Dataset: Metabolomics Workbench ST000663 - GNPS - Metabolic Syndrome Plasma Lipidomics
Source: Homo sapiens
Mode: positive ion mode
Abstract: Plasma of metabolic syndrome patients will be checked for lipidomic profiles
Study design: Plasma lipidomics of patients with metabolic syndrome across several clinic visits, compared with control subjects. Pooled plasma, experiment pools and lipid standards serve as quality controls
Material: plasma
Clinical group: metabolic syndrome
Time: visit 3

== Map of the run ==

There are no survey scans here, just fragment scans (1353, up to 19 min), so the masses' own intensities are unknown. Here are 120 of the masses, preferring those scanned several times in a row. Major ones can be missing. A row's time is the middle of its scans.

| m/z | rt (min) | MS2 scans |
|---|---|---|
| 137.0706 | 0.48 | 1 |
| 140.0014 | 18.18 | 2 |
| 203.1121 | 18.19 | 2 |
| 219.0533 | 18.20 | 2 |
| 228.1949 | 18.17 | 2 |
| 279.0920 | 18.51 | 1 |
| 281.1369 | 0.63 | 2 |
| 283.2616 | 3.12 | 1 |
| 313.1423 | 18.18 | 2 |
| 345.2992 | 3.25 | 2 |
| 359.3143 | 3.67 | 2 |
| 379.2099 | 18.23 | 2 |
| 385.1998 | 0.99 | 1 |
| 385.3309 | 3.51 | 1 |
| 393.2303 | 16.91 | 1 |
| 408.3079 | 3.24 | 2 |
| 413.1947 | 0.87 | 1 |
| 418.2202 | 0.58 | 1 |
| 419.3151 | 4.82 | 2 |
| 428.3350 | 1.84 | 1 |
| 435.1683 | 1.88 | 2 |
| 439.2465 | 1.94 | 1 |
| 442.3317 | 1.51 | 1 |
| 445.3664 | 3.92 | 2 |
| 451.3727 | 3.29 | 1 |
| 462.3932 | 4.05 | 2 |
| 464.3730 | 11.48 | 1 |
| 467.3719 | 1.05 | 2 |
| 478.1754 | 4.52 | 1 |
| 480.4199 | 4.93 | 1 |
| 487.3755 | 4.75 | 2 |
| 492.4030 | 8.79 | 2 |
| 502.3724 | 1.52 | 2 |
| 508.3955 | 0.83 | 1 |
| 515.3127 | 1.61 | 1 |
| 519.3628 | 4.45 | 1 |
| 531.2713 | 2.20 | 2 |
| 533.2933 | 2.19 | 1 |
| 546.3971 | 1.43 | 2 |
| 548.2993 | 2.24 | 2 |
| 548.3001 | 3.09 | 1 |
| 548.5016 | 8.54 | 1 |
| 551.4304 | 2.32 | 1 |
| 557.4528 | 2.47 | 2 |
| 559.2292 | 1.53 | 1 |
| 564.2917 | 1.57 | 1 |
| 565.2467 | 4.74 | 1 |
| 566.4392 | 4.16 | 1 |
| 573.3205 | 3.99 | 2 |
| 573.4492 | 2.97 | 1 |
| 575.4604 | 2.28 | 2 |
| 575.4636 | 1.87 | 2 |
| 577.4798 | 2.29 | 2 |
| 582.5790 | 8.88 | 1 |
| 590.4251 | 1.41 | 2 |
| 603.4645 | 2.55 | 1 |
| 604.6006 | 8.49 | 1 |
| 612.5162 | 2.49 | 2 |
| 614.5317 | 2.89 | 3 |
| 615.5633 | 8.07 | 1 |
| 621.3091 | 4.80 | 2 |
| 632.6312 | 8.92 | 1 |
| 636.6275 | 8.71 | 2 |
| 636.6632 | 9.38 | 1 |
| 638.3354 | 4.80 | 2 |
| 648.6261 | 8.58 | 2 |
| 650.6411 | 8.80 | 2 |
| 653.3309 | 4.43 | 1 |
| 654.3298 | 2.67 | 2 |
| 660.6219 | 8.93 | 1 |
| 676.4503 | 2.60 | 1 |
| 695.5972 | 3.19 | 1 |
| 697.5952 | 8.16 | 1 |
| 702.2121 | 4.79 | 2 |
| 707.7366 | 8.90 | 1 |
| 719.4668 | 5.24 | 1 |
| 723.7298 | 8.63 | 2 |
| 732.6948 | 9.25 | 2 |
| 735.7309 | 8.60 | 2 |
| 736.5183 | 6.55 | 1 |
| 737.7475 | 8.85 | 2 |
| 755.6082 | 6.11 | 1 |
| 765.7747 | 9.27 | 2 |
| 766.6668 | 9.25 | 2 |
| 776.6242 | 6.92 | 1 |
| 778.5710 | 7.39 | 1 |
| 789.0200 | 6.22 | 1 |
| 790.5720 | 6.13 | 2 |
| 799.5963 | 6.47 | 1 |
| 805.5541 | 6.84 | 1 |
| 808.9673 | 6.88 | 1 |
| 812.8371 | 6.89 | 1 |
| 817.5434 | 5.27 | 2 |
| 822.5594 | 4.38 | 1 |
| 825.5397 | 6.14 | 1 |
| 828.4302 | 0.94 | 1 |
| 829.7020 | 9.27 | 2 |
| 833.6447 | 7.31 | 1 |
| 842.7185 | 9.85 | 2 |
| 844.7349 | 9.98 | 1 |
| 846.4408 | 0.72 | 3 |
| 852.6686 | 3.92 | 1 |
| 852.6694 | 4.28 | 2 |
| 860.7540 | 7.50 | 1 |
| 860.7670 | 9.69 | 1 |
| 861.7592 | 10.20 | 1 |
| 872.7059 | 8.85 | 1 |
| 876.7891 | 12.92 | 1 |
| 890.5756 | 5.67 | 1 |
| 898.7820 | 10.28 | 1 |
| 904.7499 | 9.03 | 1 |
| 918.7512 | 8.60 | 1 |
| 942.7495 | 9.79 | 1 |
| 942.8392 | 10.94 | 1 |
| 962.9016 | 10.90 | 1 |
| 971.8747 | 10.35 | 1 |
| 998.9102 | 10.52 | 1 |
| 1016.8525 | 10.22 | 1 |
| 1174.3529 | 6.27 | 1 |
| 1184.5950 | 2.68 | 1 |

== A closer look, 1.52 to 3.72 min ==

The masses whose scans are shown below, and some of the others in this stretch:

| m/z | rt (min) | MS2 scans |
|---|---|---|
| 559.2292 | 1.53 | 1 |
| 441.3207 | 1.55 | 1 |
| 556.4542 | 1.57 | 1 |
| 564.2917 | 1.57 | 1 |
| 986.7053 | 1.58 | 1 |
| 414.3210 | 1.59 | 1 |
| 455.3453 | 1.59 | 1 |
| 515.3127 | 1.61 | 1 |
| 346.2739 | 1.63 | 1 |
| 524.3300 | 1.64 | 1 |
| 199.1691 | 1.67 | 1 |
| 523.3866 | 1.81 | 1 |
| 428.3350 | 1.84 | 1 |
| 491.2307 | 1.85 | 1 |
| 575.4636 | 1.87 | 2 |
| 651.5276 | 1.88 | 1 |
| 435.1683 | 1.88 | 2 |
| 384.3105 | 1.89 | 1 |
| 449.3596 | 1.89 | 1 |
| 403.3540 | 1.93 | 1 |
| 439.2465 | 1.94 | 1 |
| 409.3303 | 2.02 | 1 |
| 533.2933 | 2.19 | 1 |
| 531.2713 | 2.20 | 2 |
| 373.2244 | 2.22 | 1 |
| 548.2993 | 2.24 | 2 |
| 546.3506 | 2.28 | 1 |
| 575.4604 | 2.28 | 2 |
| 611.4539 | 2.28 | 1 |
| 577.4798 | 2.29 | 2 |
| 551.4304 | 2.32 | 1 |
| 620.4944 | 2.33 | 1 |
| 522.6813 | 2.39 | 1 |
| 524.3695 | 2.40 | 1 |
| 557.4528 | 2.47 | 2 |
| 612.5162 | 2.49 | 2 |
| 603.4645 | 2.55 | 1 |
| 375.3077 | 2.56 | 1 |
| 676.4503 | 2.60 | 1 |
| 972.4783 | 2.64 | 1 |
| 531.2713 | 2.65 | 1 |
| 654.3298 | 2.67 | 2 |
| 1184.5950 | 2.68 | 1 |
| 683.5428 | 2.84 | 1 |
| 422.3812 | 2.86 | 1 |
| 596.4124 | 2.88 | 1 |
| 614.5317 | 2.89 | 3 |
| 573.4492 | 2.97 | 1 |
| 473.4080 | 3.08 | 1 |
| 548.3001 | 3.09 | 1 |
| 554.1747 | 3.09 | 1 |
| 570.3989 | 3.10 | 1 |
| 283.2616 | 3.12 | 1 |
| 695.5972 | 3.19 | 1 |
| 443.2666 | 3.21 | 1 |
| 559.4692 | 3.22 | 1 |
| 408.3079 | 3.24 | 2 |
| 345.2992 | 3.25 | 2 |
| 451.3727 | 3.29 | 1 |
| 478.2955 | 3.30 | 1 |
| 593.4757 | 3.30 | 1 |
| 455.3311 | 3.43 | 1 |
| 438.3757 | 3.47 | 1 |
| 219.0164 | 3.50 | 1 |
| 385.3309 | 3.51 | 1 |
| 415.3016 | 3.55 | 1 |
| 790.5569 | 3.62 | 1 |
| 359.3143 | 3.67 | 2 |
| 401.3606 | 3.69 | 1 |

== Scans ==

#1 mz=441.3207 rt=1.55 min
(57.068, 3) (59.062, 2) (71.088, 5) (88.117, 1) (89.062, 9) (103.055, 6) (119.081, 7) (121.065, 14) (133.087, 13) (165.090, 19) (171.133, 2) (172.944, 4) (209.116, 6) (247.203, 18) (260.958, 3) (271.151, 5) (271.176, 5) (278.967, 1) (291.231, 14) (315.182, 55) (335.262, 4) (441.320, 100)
C25H45O6+; most likely C25H44O6 as [M+H]+. No structure assigned. This scan alone may not settle the call. Estimated probability 0.85.
Structure candidates for C25H44O6 [M+H]+, most likely first: CCCCCCC(C)(C)c1ccc(OCCOCCOCCOCCOCCO)cc1 (0.29); CCCCCCCCCc1ccc(OCCOCCOCCOCCOCCO)cc1 (0.28); something else (0.43)
Fragment ions: m/z 103.055 C8H7+; m/z 121.065 C8H9O+; m/z 165.090 C10H13O2+; m/z 291.231 C19H31O2+; m/z 315.182 C16H27O6+; m/z 441.320 C25H45O6+ precursor

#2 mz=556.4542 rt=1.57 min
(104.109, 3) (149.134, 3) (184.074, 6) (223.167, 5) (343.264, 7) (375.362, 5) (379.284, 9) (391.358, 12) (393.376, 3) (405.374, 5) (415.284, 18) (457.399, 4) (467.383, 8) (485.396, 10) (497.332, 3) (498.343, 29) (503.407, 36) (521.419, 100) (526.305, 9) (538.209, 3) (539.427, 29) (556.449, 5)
Tentative composition C32H62NO6+. Estimated probability 0.59.
Structure candidates for C32H58O6 [M+NH4]+, most likely first: 13,20-dioxodotriacontanedioic acid, O=C(O)CCCCCCCCCCCC(=O)CCCCCCC(=O)CCCCCCCCCCCC(=O)O (0.34); something else (0.66)
Fragment ions: m/z 375.362 C26H47O+; m/z 391.358 C26H47O2+; m/z 405.374 C27H49O2+; m/z 485.396 C32H53O3+; m/z 503.407 C32H55O4+ loss of 2 H2O + NH3; m/z 521.419 C32H57O5+ loss of H2O + NH3; m/z 539.427 C32H59O6+ loss of NH3

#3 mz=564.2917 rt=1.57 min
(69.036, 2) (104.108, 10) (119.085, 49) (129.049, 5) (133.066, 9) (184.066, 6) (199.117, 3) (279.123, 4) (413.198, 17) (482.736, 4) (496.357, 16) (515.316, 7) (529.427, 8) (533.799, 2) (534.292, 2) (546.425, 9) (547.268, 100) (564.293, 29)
Mass differences fit NH3 to 547.268. Small ions: 119.085 C9H11+. Formula candidates: C29H46N3O4S2+, score 0.10.

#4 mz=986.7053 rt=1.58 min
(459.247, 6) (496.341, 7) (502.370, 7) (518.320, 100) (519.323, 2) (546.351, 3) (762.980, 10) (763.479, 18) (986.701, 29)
C54H100NO14+; most likely C27H48O7 as [2M+NH4]+. No structure assigned. This ion alone may not settle the call. Estimated probability 0.74.
Fragment ions: m/z 496.341 C31H46NO4+; m/z 502.370 C34H48NO2+; m/z 518.320 C37H42O2+•; m/z 763.479 C39H71O14+

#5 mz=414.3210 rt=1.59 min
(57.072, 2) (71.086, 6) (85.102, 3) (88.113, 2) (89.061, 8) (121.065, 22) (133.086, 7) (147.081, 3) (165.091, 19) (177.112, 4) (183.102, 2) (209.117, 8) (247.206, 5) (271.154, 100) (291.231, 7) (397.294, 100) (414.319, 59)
C23H44NO5+; most likely C23H40O5 as [M+NH4]+. No structure assigned. Estimated probability 0.96.
Fragment ions: m/z 71.086 C5H11+; m/z 121.065 C8H9O+; m/z 165.091 C10H13O2+; m/z 209.117 C12H17O3+; m/z 271.154 C14H23O5+; m/z 397.294 C23H41O5+ loss of NH3; m/z 414.319 C23H44NO5+ precursor

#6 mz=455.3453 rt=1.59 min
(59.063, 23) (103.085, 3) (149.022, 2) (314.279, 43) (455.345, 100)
The ion is C25H47N2O5+. This ion alone may not settle the call.

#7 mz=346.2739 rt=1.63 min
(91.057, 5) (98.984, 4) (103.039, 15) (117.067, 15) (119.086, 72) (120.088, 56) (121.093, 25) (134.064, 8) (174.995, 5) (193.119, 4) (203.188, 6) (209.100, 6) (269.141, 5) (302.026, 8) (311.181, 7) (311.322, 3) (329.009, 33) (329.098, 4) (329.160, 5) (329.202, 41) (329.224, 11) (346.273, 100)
Tentative composition C22H36NO2+.

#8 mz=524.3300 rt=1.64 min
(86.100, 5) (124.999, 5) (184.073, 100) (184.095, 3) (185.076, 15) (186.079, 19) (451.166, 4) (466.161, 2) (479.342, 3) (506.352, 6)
C25H51NO8P+; most likely C25H50NO8P as [M+H]+. No structure assigned. Estimated probability 0.81. Class: Glycerophospholipids. This scan alone may not settle the call.
Fragment ions: m/z 124.999 C2H6O4P+; m/z 184.073 C5H15NO4P+

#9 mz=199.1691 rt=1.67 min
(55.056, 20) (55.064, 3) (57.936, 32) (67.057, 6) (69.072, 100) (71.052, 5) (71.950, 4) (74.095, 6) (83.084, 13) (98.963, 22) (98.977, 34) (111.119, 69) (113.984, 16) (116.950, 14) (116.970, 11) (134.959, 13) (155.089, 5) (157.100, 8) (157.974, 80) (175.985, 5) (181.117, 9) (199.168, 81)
Tentative composition C12H23O2+. This spectrum alone may not be enough to confirm it. Much of the strong signal is not assigned to this ion.

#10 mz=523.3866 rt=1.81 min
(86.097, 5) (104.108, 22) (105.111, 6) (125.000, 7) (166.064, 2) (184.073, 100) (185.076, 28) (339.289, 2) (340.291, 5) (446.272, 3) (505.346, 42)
Tentatively the lipid LPC O-18:2 (C26H52NO6P, [M+NH4]+). Estimated probability 0.53.
Fragment ions: m/z 104.108 C5H14NO+; m/z 125.000 C2H6O4P+; m/z 184.073 C5H15NO4P+

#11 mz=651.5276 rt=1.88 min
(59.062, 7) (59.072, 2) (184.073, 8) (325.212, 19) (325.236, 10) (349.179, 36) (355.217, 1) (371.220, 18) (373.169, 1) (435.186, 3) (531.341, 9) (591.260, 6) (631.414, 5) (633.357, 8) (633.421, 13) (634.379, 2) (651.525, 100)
Tentative composition C38H71N2O6+. This ion alone may not settle the call.

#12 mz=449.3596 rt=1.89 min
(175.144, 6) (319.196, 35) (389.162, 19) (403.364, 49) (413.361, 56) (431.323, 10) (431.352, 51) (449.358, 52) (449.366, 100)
C28H49O4+; most likely C28H48O4 as [M+H]+. No structure assigned.

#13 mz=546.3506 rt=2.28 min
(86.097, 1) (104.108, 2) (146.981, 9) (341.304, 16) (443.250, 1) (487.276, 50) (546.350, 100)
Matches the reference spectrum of LPC 18:0: C26H54NO7P, ion [M+Na]+.
Fragment ions: m/z 104.108 C5H14NO+; m/z 146.981 C2H5NaO4P+; m/z 341.304 C21H41O3+; m/z 546.350 C26H54NNaO7P+ precursor

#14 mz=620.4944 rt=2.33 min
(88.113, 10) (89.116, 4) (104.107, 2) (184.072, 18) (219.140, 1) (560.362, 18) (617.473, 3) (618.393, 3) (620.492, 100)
Small ions: 104.107 C5H14NO+, 88.113 C5H14N+.

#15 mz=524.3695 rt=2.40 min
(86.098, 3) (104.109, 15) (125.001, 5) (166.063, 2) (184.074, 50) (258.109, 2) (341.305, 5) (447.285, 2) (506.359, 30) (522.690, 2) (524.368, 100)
C26H54NO7P, seen as [M+H]+: LPC 18:0. The spectrum gives chain length, not branching or attachment site. Class: lysophosphatidylcholine.
Fragment ions: m/z 125.001 C2H6O4P+; m/z 166.063 C5H13NO3P+; m/z 184.074 C5H15NO4P+; m/z 258.109 C8H21NO6P+; m/z 341.305 C21H41O3+; m/z 447.285 C23H44O6P+; m/z 506.359 C26H53NO6P+ loss of H2O; m/z 524.368 C26H55NO7P+ precursor

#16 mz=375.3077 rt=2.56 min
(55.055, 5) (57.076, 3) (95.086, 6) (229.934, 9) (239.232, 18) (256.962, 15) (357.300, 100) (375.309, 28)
C21H43O5+; most likely C21H42O5 as [M+H]+. No structure assigned. Estimated probability 0.93.
Structure candidates for C21H42O5 [M+H]+, most likely first: [3-hydroxy-2,2-bis(hydroxymethyl)propyl] hexadecanoate, CCCCCCCCCCCCCCCC(=O)OCC(CO)(CO)CO (0.19); something else (0.81)
Fragment ions: m/z 55.055 C4H7+; m/z 95.086 C7H11+; m/z 357.300 C21H41O4+ loss of H2O; m/z 375.309 C21H43O5+ precursor

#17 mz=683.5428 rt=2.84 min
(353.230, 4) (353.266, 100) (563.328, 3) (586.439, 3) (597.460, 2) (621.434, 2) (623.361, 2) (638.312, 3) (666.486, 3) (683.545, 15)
The ion is C38H76NaO8+. Estimated probability 0.95.
Fragment ions: m/z 353.266 C19H38NaO4+; m/z 683.545 C38H76NaO8+ precursor

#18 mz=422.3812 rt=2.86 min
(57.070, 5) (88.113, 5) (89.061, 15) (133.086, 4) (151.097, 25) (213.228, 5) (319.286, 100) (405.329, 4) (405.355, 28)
C23H52NO5+; most likely C23H48O5 as [M+NH4]+. No structure assigned. Estimated probability 0.97. Class: Organooxygen compounds.
Fragment ions: m/z 57.070 C4H9+; m/z 151.097 C6H15O4+; m/z 319.286 C18H39O4+; m/z 405.355 C23H49O5+ loss of NH3

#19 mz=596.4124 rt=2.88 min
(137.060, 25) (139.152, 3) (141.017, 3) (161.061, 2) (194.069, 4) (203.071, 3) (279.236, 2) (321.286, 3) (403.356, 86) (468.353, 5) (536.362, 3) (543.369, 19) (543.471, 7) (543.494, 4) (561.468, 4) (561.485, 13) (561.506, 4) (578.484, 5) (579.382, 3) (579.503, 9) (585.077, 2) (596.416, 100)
C33H58NO8+; most likely C33H54O8 as [M+NH4]+. No structure assigned. Estimated probability 0.96.
Fragment ions: m/z 137.060 C8H9O2+; m/z 403.356 C27H47O2+; m/z 468.353 C23H50NO8+; m/z 543.369 C33H51O6+ loss of 2 H2O + NH3; m/z 596.416 C33H58NO8+ precursor

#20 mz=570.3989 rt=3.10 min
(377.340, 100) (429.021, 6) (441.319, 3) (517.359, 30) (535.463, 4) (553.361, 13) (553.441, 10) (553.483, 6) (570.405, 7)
The ion is C31H56NO8+. Estimated probability 0.99.
Fragment ions: m/z 377.340 C25H45O2+; m/z 570.405 C31H56NO8+ precursor

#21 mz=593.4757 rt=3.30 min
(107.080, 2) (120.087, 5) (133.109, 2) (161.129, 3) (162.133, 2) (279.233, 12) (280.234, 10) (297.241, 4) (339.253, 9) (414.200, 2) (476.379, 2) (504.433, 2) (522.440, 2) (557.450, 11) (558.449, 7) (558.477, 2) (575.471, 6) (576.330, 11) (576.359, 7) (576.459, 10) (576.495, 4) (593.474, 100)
Tentative composition C36H65O6+.

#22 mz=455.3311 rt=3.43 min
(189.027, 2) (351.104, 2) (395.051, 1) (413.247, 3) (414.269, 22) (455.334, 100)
Tentative composition C24H48NaO6+. This ion alone may not settle the call.

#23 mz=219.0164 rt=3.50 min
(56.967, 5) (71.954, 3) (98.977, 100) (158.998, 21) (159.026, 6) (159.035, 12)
Reads as metal adduct ion. Estimated probability 0.66.

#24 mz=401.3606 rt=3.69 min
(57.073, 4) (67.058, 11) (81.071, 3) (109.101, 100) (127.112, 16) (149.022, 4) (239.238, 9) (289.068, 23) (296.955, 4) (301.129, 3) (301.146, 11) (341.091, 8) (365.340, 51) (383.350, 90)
C24H49O4+; most likely C24H48O4 as [M+H]+. No structure assigned. Estimated probability 0.98. Class: Fatty Acyls.
Fragment ions: m/z 109.101 C8H13+; m/z 127.112 C8H15O+; m/z 239.238 C16H31O+; m/z 365.340 C24H45O2+ loss of 2 H2O; m/z 383.350 C24H47O3+ loss of H2O

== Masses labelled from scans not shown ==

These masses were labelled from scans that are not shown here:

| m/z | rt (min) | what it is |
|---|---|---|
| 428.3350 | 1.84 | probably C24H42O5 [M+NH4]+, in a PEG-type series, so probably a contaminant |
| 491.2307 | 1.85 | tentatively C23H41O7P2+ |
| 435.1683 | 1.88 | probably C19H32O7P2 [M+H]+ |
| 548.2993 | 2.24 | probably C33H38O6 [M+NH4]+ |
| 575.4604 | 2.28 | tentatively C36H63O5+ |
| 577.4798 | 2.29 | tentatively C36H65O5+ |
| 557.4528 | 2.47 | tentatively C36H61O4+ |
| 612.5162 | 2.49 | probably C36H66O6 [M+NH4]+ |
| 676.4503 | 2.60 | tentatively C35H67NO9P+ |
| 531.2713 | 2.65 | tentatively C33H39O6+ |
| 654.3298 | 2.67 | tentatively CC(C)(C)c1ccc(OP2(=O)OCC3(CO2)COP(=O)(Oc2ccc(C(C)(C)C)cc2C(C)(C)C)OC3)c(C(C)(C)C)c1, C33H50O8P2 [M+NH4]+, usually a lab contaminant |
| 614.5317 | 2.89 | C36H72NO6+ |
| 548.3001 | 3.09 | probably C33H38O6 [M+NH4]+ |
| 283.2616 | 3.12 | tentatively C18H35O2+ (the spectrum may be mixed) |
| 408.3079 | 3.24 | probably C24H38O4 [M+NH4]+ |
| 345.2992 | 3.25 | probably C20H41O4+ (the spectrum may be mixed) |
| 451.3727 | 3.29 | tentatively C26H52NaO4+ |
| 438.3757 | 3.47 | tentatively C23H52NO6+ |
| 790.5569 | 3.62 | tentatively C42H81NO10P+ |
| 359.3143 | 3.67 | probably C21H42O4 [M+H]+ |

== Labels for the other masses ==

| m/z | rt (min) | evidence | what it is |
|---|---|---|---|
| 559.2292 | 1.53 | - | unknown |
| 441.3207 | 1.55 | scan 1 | probably C25H44O6 [M+H]+ |
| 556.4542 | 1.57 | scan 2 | tentatively C32H62NO6+ |
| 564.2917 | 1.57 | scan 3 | unknown |
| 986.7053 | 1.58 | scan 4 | probably C27H48O7 [2M+NH4]+ |
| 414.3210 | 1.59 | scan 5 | probably C23H40O5 [M+NH4]+, in a PEG-type series, so probably a contaminant |
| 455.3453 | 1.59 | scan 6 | probably C25H47N2O5+ |
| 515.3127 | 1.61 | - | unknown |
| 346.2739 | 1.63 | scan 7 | tentatively C22H36NO2+ |
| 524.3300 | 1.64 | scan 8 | probably C25H50NO8P [M+H]+ |
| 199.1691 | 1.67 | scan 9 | tentatively C12H23O2+ (the spectrum may be mixed) |
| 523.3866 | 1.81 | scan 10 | tentatively LPC O-18:2, C26H52NO6P [M+NH4]+ |
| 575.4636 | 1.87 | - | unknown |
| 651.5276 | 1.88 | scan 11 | tentatively C38H71N2O6+ |
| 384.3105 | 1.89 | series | probably a PEG-type polymer or detergent, in a series with steps of C2H4O |
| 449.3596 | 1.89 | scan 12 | probably C28H48O4 [M+H]+ |
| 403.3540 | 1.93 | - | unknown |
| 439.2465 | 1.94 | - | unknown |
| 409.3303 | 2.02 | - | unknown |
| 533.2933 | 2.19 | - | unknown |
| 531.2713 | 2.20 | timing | probably [M+H]+ of the molecule that gives 548.2993 (C33H38O6) |
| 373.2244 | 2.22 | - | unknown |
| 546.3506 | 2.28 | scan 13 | putatively LPC 18:0, C26H54NO7P [M+Na]+ |
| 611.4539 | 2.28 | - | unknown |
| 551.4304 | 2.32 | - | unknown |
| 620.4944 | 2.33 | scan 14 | unknown |
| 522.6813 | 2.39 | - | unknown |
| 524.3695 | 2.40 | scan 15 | putatively LPC 18:0, C26H54NO7P [M+H]+ |
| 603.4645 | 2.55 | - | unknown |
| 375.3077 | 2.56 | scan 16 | probably C21H42O5 [M+H]+ |
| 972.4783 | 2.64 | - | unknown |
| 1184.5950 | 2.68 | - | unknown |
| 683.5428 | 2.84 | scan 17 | C38H76NaO8+ |
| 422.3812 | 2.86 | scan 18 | probably C23H48O5 [M+NH4]+ |
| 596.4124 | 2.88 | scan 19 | probably C33H54O8 [M+NH4]+ |
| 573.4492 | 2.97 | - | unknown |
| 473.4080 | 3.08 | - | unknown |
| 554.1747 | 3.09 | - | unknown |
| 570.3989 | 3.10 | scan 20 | C31H56NO8+ |
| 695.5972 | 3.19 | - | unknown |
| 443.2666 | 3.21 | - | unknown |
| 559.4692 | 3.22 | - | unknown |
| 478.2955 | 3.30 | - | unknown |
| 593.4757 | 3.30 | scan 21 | tentatively C36H65O6+ |
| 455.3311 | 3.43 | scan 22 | tentatively C24H48NaO6+ |
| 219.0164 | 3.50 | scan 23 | probably a metal adduct ion |
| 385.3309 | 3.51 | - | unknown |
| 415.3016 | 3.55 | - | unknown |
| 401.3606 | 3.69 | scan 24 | probably C24H48O4 [M+H]+ |

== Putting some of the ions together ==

- At 2.24 min, 2 masses probably come from one molecule, C33H38O6: 548.2993 [M+NH4]+ and 531.2713 [M+H]+.